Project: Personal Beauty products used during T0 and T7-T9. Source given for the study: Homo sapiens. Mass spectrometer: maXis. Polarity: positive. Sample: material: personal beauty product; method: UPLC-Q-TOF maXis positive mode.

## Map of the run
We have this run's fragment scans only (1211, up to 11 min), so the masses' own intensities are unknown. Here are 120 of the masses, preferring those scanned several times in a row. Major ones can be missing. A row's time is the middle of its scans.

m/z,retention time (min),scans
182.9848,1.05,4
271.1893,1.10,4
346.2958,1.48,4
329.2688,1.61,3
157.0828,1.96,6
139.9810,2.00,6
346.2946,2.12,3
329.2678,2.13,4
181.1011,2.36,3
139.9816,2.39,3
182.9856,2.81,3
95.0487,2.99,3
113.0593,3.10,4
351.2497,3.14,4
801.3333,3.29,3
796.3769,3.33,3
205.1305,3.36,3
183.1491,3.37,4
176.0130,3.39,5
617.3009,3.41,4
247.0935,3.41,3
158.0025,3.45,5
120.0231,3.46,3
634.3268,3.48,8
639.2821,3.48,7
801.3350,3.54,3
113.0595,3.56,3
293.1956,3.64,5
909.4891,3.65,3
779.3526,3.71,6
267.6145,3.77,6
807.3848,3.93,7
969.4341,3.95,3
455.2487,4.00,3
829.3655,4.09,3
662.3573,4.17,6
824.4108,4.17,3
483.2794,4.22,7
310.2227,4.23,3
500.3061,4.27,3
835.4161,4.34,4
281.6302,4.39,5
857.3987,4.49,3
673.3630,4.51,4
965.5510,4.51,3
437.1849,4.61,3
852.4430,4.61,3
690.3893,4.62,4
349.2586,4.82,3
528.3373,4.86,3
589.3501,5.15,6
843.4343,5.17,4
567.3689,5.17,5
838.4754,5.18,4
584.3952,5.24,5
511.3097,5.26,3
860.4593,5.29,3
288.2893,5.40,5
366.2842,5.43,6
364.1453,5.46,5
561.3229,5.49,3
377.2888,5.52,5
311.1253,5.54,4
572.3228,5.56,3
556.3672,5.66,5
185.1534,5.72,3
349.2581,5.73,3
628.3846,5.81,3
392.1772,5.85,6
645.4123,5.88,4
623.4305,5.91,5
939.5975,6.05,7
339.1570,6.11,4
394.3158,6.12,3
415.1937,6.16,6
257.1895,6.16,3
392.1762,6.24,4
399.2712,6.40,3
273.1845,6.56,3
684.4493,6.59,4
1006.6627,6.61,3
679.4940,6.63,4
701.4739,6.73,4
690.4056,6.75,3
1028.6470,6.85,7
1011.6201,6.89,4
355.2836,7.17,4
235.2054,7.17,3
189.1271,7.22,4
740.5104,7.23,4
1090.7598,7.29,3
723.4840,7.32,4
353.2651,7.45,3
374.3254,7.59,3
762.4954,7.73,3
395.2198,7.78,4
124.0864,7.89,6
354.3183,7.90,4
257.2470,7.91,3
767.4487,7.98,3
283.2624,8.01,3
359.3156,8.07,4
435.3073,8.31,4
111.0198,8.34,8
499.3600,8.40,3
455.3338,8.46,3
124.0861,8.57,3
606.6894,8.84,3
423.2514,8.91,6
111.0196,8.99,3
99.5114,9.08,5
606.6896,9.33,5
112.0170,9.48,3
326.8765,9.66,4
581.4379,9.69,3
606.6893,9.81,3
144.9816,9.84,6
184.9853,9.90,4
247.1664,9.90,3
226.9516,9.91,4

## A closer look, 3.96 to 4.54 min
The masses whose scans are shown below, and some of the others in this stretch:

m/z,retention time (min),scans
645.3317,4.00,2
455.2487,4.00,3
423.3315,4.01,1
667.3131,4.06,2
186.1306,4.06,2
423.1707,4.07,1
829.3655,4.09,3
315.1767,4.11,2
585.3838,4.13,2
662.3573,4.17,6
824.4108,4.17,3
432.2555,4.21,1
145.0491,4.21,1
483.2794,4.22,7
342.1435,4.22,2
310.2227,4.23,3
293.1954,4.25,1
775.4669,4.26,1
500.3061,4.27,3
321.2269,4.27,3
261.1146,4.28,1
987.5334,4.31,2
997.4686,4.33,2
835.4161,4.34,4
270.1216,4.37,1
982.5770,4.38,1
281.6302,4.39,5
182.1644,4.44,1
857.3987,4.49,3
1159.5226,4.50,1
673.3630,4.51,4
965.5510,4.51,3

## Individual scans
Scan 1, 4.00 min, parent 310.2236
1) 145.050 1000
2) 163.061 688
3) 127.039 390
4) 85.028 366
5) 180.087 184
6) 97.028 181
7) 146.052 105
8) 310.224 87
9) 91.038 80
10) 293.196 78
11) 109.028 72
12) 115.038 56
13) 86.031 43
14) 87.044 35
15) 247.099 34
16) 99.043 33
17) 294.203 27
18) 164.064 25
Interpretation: [M+NH4]+ of C14H28O6; a weak lead is Octyl beta-D-glucopyranoside, CCCCCCCCOC1OC(CO)C(O)C(O)C1O or something close to it.
Fragment ions:
310.224 precursor
293.196 C14H29O6+ loss of NH3
180.087 C6H14NO5+
163.061 C6H11O5+
145.050 C6H9O4+
127.039 C6H7O3+
115.038 C5H7O3+
109.028 C6H5O2+
97.028 C5H5O2+
91.038 C3H7O3+
85.028 C4H5O2+

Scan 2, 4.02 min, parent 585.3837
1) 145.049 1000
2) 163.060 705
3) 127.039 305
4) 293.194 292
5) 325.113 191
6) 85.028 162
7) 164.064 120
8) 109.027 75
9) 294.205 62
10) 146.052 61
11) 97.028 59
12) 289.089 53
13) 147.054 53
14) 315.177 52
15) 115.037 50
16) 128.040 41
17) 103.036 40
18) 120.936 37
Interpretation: Best ion formula, uncertain: C28H57O12+.
Fragment ions:
315.177 C23H23O+
293.194 C14H29O6+
289.089 C12H17O8+
163.060 C6H11O5+
145.049 C6H9O4+
127.039 C6H7O3+
109.027 C6H5O2+
97.028 C5H5O2+
85.028 C4H5O2+

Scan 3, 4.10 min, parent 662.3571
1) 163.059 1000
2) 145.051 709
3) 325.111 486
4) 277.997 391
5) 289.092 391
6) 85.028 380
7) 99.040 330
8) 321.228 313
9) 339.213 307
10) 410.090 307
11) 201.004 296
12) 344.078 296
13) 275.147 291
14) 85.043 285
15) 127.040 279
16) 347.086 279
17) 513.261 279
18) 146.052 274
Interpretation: Best ion formula, uncertain: C28H56NO16+.
Fragment ions:
344.078 C17H14NO7+
339.213 C26H27+
325.111 C12H21O10+
321.228 C16H33O6+
289.092 C12H17O8+
275.147 C13H23O6+
201.004 C7H5O7+
163.059 C6H11O5+
85.028 C4H5O2+

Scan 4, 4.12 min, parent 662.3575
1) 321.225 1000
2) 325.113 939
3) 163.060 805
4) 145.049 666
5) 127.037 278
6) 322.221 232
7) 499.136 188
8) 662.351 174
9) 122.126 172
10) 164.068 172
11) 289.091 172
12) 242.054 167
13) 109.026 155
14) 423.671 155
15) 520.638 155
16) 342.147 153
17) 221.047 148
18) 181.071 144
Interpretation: Best ion formula, uncertain: C28H56NO16+.
Fragment ions:
662.351 precursor
342.147 C23H20NO2+
325.113 C12H21O10+
322.221 C15H32NO6+
321.225 C16H33O6+
289.091 C12H17O8+
181.071 C6H13O6+
163.060 C6H11O5+
145.049 C6H9O4+

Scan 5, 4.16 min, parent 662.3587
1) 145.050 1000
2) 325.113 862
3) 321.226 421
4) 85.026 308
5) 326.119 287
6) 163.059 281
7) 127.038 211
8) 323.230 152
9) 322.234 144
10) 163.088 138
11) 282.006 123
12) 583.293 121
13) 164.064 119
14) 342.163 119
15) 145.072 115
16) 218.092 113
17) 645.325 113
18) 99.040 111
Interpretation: Best ion formula, uncertain: C28H56NO16+.
Possible structures for C28H52O16 [M+NH4]+ (probability):
CCCCCCCCCCOC1OC(CO)C(OC2OC(CO)C(OC3OC(CO)C(O)C(O)C3O)C(O)C2O)C(O)C1O, p=0.14
CC(C)CCCC(C)CCOC1OC(CO)C(OC2OC(CO)C(OC3OC(CO)C(O)C(O)C3O)C(O)C2O)C(O)C1O, p=0.10
CCCCCCCCCCOC1OC(CO)C(O)C(OC2OC(CO)C(O)C(OC3OC(CO)C(O)C(O)C3O)C2O)C1O, p=0.08
something else, p=0.68
Fragment ions:
583.293 C26H47O14+
325.113 C12H21O10+
321.226 C16H33O6+
163.059 C6H11O5+
145.050 C6H9O4+
127.038 C6H7O3+

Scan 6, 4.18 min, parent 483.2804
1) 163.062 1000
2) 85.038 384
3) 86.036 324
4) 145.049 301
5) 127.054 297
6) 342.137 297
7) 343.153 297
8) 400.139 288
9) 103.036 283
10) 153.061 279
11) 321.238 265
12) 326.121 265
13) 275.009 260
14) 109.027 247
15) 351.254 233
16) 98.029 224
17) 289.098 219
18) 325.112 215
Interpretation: Composition C22H43O11+; not identified further. A better scan would help confirm this. Much of the strong signal is not assigned to this ion.

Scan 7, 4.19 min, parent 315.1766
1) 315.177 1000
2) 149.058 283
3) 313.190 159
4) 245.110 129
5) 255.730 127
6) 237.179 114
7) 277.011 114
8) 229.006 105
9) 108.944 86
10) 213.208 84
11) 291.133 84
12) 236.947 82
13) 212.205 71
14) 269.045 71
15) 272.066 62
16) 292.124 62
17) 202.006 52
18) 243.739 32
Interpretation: Best ion formula, uncertain: C14H28NaO6+. This ion alone may not settle the call.

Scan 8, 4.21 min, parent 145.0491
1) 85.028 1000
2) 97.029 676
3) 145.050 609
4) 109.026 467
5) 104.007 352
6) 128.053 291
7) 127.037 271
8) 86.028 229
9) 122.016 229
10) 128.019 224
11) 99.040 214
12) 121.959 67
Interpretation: Best ion formula, uncertain: C6H9O4+. A better scan would help confirm this.

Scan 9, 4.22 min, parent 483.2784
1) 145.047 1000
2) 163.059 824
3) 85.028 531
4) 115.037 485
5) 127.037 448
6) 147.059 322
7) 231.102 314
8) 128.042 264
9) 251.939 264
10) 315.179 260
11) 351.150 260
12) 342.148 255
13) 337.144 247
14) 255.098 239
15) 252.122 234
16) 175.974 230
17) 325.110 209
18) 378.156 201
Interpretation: Composition C22H43O11+; not identified further. A better scan would help confirm this. Much of the strong signal is not assigned to this ion.

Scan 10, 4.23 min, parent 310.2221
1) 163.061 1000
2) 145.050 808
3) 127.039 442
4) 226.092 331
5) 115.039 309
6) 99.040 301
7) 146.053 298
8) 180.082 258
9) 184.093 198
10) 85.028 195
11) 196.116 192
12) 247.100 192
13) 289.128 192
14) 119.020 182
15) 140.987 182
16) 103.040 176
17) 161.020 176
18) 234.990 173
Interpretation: Best ion formula, uncertain: C14H32NO6+. This ion alone may not settle the call.

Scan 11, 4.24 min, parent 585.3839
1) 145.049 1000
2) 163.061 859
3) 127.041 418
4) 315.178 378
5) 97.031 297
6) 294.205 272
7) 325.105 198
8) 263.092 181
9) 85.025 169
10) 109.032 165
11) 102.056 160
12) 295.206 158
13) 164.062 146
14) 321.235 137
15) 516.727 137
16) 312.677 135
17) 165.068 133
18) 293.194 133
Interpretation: Best ion formula, uncertain: C28H57O12+. This ion alone may not settle the call.
Fragment ions:
315.178 C16H27O6+
295.206 C21H27O+
293.194 C14H29O6+
263.092 C14H15O5+
163.061 C6H11O5+
145.049 C6H9O4+

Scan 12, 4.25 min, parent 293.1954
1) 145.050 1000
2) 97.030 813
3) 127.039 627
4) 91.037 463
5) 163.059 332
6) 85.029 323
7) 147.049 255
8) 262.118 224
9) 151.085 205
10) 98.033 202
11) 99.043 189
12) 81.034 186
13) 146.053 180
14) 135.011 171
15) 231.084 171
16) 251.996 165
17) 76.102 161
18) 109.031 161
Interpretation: This mass peaks at the same time as that of scan 1, and the two masses fit one molecule, C14H28O6, as [M+NH4]+ there and [M+H]+ here. The ion is then C14H29O6+.
Fragment ions:
163.059 C6H11O5+
145.050 C6H9O4+
127.039 C6H7O3+
99.043 C5H7O2+
97.030 C5H5O2+
85.029 C4H5O2+
81.034 C5H5O+

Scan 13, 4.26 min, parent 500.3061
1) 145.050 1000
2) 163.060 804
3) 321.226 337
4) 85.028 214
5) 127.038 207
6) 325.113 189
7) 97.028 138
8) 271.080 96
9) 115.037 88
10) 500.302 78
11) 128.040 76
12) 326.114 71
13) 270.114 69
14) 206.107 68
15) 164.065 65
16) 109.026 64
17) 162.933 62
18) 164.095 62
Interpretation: C22H46NO11+; most likely C22H42O11 as [M+NH4]+. No structure assigned.
Possible structures for C22H42O11 [M+NH4]+ (probability):
decyl beta-maltopyranoside, CCCCCCCCCCOC1OC(CO)C(OC2OC(CO)C(O)C(O)C2O)C(O)C1O, p=0.29
CCCCCCCCCCOC1OC(CO)C(O)C(O)C1OC1OC(CO)C(O)C(O)C1O, p=0.07
CCCCCCCCCCOC1C(O)C(CO)OC(OC2C(CO)OC(O)C(O)C2O)C1O, p=0.07
CC(C)CCCC(C)CCOC1OC(CO)C(OC2OC(CO)C(O)C(O)C2O)C(O)C1O, p=0.04
CCCCCCCCCCOC1OC(COC2OC(CO)C(O)C(O)C2O)C(O)C(O)C1O (in silico), p=0.03
something else, p=0.50
Fragment ions:
500.302 precursor
321.226 C16H33O6+
271.080 C12H15O7+
270.114 C16H16NO3+
163.060 C6H11O5+
145.050 C6H9O4+
127.038 C6H7O3+
97.028 C5H5O2+
85.028 C4H5O2+

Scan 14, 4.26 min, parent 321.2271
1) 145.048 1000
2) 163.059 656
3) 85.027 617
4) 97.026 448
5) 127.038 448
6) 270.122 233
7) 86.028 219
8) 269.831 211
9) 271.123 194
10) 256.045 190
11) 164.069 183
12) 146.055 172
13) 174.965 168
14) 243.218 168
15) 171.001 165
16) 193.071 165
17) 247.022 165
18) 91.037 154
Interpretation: C16H33O6+; most likely C16H32O6 as [M+H]+. No structure assigned. Much of the strong signal is not assigned to this ion.

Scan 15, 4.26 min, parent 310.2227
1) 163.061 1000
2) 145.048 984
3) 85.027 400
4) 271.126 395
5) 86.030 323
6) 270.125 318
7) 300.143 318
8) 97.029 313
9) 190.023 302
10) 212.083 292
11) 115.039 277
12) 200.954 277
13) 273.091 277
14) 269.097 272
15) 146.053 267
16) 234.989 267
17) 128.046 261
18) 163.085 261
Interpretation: Best ion formula, uncertain: C14H32NO6+. This ion alone may not settle the call. Much of the strong signal is not assigned to this ion.

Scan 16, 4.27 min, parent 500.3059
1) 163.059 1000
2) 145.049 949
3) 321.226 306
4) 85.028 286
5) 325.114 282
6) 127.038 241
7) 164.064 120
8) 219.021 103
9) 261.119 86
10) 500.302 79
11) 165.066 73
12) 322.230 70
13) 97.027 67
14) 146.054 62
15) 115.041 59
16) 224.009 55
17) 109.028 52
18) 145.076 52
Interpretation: Best ion formula, uncertain: C22H46NO11+. A better scan would help confirm this.
Possible structures for C22H42O11 [M+NH4]+ (probability):
decyl beta-maltopyranoside, CCCCCCCCCCOC1OC(CO)C(OC2OC(CO)C(O)C(O)C2O)C(O)C1O, p=0.19
CCCCCCCCCCOC1OC(CO)C(O)C(O)C1OC1OC(CO)C(O)C(O)C1O, p=0.05
CCCCCCCCCCOC1C(O)C(CO)OC(OC2C(CO)OC(O)C(O)C2O)C1O, p=0.04
CC(C)CCCC(C)CCOC1OC(CO)C(OC2OC(CO)C(O)C(O)C2O)C(O)C1O, p=0.03
something else, p=0.69
Fragment ions:
500.302 precursor
321.226 C16H33O6+
163.059 C6H11O5+
145.049 C6H9O4+
127.038 C6H7O3+
109.028 C6H5O2+
85.028 C4H5O2+

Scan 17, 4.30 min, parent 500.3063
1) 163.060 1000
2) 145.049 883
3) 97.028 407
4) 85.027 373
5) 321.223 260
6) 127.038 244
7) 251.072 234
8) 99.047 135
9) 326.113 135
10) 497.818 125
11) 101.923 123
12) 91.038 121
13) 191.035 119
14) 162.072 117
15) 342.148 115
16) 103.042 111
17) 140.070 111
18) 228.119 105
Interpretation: Best ion formula, uncertain: C22H46NO11+.
Possible structures for C22H42O11 [M+NH4]+ (probability):
decyl beta-maltopyranoside, CCCCCCCCCCOC1OC(CO)C(OC2OC(CO)C(O)C(O)C2O)C(O)C1O, p=0.29
CCCCCCCCCCOC1C(O)C(CO)OC(OC2C(CO)OC(O)C(O)C2O)C1O, p=0.05
CCCCCCCCCCOC1OC(CO)C(O)C(O)C1OC1OC(CO)C(O)C(O)C1O, p=0.05
something else, p=0.61
Fragment ions:
191.035 C10H7O4+
163.060 C6H11O5+
145.049 C6H9O4+
127.038 C6H7O3+
97.028 C5H5O2+
91.038 C3H7O3+
85.027 C4H5O2+

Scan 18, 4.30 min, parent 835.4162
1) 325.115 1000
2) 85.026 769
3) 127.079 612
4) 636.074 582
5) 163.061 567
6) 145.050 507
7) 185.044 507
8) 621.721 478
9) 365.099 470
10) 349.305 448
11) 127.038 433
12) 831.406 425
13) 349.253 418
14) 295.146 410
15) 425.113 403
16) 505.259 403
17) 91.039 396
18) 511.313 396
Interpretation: Neutral losses: C12H20O10 to 511.313. Fragments with one fitting formula: 91.039 C3H7O3+. No confident formula. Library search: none.

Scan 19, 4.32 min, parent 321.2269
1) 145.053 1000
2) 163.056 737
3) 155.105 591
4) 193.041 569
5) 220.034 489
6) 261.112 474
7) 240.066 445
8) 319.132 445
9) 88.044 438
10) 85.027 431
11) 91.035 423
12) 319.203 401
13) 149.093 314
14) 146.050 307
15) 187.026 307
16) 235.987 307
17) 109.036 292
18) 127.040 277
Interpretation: Best ion formula, uncertain: C16H33O6+. A better scan would help confirm this. Much of the strong signal is not assigned to this ion.

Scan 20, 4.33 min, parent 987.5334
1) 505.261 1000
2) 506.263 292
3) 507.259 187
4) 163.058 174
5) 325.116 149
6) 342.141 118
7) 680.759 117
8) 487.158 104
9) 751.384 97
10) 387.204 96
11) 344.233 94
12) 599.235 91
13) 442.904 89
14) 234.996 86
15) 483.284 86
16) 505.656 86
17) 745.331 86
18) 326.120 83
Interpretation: Appears at about the same time as scan 13, and the two masses fit one molecule, C22H42O11, as [M+NH4]+ there and [2M+Na]+ here. So this ion is probably C44H84NaO22+.
Fragment ions:
745.331 C28H57O22+
599.235 C21H43O19+
387.204 C19H31O8+

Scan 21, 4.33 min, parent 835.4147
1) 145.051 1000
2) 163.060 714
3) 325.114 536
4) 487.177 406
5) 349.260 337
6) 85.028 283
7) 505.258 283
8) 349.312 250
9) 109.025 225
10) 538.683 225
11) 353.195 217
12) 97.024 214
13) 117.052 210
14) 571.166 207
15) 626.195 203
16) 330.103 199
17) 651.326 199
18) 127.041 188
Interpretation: Fragments with one fitting formula: 85.028 C4H5O2+. No confident formula. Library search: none.

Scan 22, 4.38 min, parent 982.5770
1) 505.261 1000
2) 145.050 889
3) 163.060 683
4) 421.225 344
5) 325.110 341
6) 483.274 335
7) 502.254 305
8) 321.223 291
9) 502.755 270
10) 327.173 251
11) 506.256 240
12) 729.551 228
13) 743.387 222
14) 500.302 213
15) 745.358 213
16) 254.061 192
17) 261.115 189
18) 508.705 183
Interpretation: C44H88NO22+; most likely C22H42O11 as [2M+NH4]+. No structure assigned. Class: Fatty Acyls. This ion alone may not settle the call.
Fragment ions:
743.387 C30H63O20+
729.551 C41H77O10+
483.274 C29H39O6+
327.173 C24H23O+
321.223 C23H29O+
163.060 C6H11O5+
145.050 C6H9O4+

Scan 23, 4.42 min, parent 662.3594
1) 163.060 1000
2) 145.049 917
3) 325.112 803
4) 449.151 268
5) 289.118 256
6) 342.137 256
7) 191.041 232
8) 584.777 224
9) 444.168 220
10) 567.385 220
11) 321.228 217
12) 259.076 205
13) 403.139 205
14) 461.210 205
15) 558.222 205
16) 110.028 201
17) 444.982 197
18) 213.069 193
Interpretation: Best ion formula, uncertain: C28H56NO16+.
Fragment ions:
449.151 C15H29O15+
444.168 C16H30NO13+
342.137 C12H24NO10+
325.112 C12H21O10+
321.228 C16H33O6+
259.076 C18H11O2+
213.069 C17H9+
163.060 C6H11O5+
145.049 C6H9O4+

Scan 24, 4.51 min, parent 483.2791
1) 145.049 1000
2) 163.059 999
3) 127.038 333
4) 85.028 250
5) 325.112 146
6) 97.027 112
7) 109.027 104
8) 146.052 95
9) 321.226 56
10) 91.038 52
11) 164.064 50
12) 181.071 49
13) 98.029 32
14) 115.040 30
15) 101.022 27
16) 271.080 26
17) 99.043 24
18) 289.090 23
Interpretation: This mass peaks at the same time as that of scan 13, and the two masses fit one molecule, C22H42O11, as [M+NH4]+ there and [M+H]+ here. So this ion is probably C22H43O11+.
Fragment ions:
325.112 C12H21O10+
321.226 C16H33O6+
181.071 C6H13O6+
163.059 C6H11O5+
145.049 C6H9O4+
127.038 C6H7O3+
109.027 C6H5O2+
97.027 C5H5O2+
91.038 C3H7O3+
85.028 C4H5O2+

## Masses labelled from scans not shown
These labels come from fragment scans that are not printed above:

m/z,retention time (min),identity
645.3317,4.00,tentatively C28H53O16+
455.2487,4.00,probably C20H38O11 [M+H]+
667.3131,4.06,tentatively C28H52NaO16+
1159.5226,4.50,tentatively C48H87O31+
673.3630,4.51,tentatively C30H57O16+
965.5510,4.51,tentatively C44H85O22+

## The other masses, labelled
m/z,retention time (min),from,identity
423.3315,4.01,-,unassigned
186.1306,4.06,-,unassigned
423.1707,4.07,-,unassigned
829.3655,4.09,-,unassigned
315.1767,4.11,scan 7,tentatively C14H28NaO6+
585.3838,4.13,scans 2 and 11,tentatively C28H57O12+
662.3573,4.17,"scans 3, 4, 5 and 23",tentatively C28H56NO16+
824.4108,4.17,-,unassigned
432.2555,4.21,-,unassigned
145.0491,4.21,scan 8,tentatively C6H9O4+
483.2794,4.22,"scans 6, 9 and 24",probably C22H42O11 [M+H]+
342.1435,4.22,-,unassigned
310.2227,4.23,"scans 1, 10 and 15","tentatively Octyl beta-D-glucopyranoside or an isomer, C14H28O6 [M+NH4]+, usually a lab contaminant"
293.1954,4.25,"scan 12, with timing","probably [M+H]+ of the molecule that gives 310.2227 (tentatively Octyl beta-D-glucopyranoside or an isomer), usually a lab contaminant"
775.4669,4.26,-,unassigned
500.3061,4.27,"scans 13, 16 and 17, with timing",probably [M+NH4]+ of the molecule that gives 483.2794 (C22H42O11)
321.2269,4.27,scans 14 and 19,probably C16H32O6 [M+H]+ (the spectrum may be mixed)
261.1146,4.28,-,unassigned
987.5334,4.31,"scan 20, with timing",probably [2M+Na]+ of the molecule that gives 982.5770 (C22H42O11)
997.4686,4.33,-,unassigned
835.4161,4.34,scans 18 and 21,unassigned
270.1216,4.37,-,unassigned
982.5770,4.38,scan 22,probably C22H42O11 [2M+NH4]+
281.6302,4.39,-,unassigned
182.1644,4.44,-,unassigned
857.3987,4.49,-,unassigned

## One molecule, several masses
- At 4.22 min, 2 masses probably come from one molecule, C22H42O11: 483.2794 [M+H]+ and 500.3061 [M+NH4]+.
- At 4.23 min, 2 masses probably come from one molecule, tentatively Octyl beta-D-glucopyranoside or an isomer (C14H28O6), usually a lab contaminant: 310.2227 [M+NH4]+ and 293.1954 [M+H]+.
- At 4.38 min, 2 masses probably come from one molecule, C22H42O11: 982.5770 [2M+NH4]+ and 987.5334 [2M+Na]+.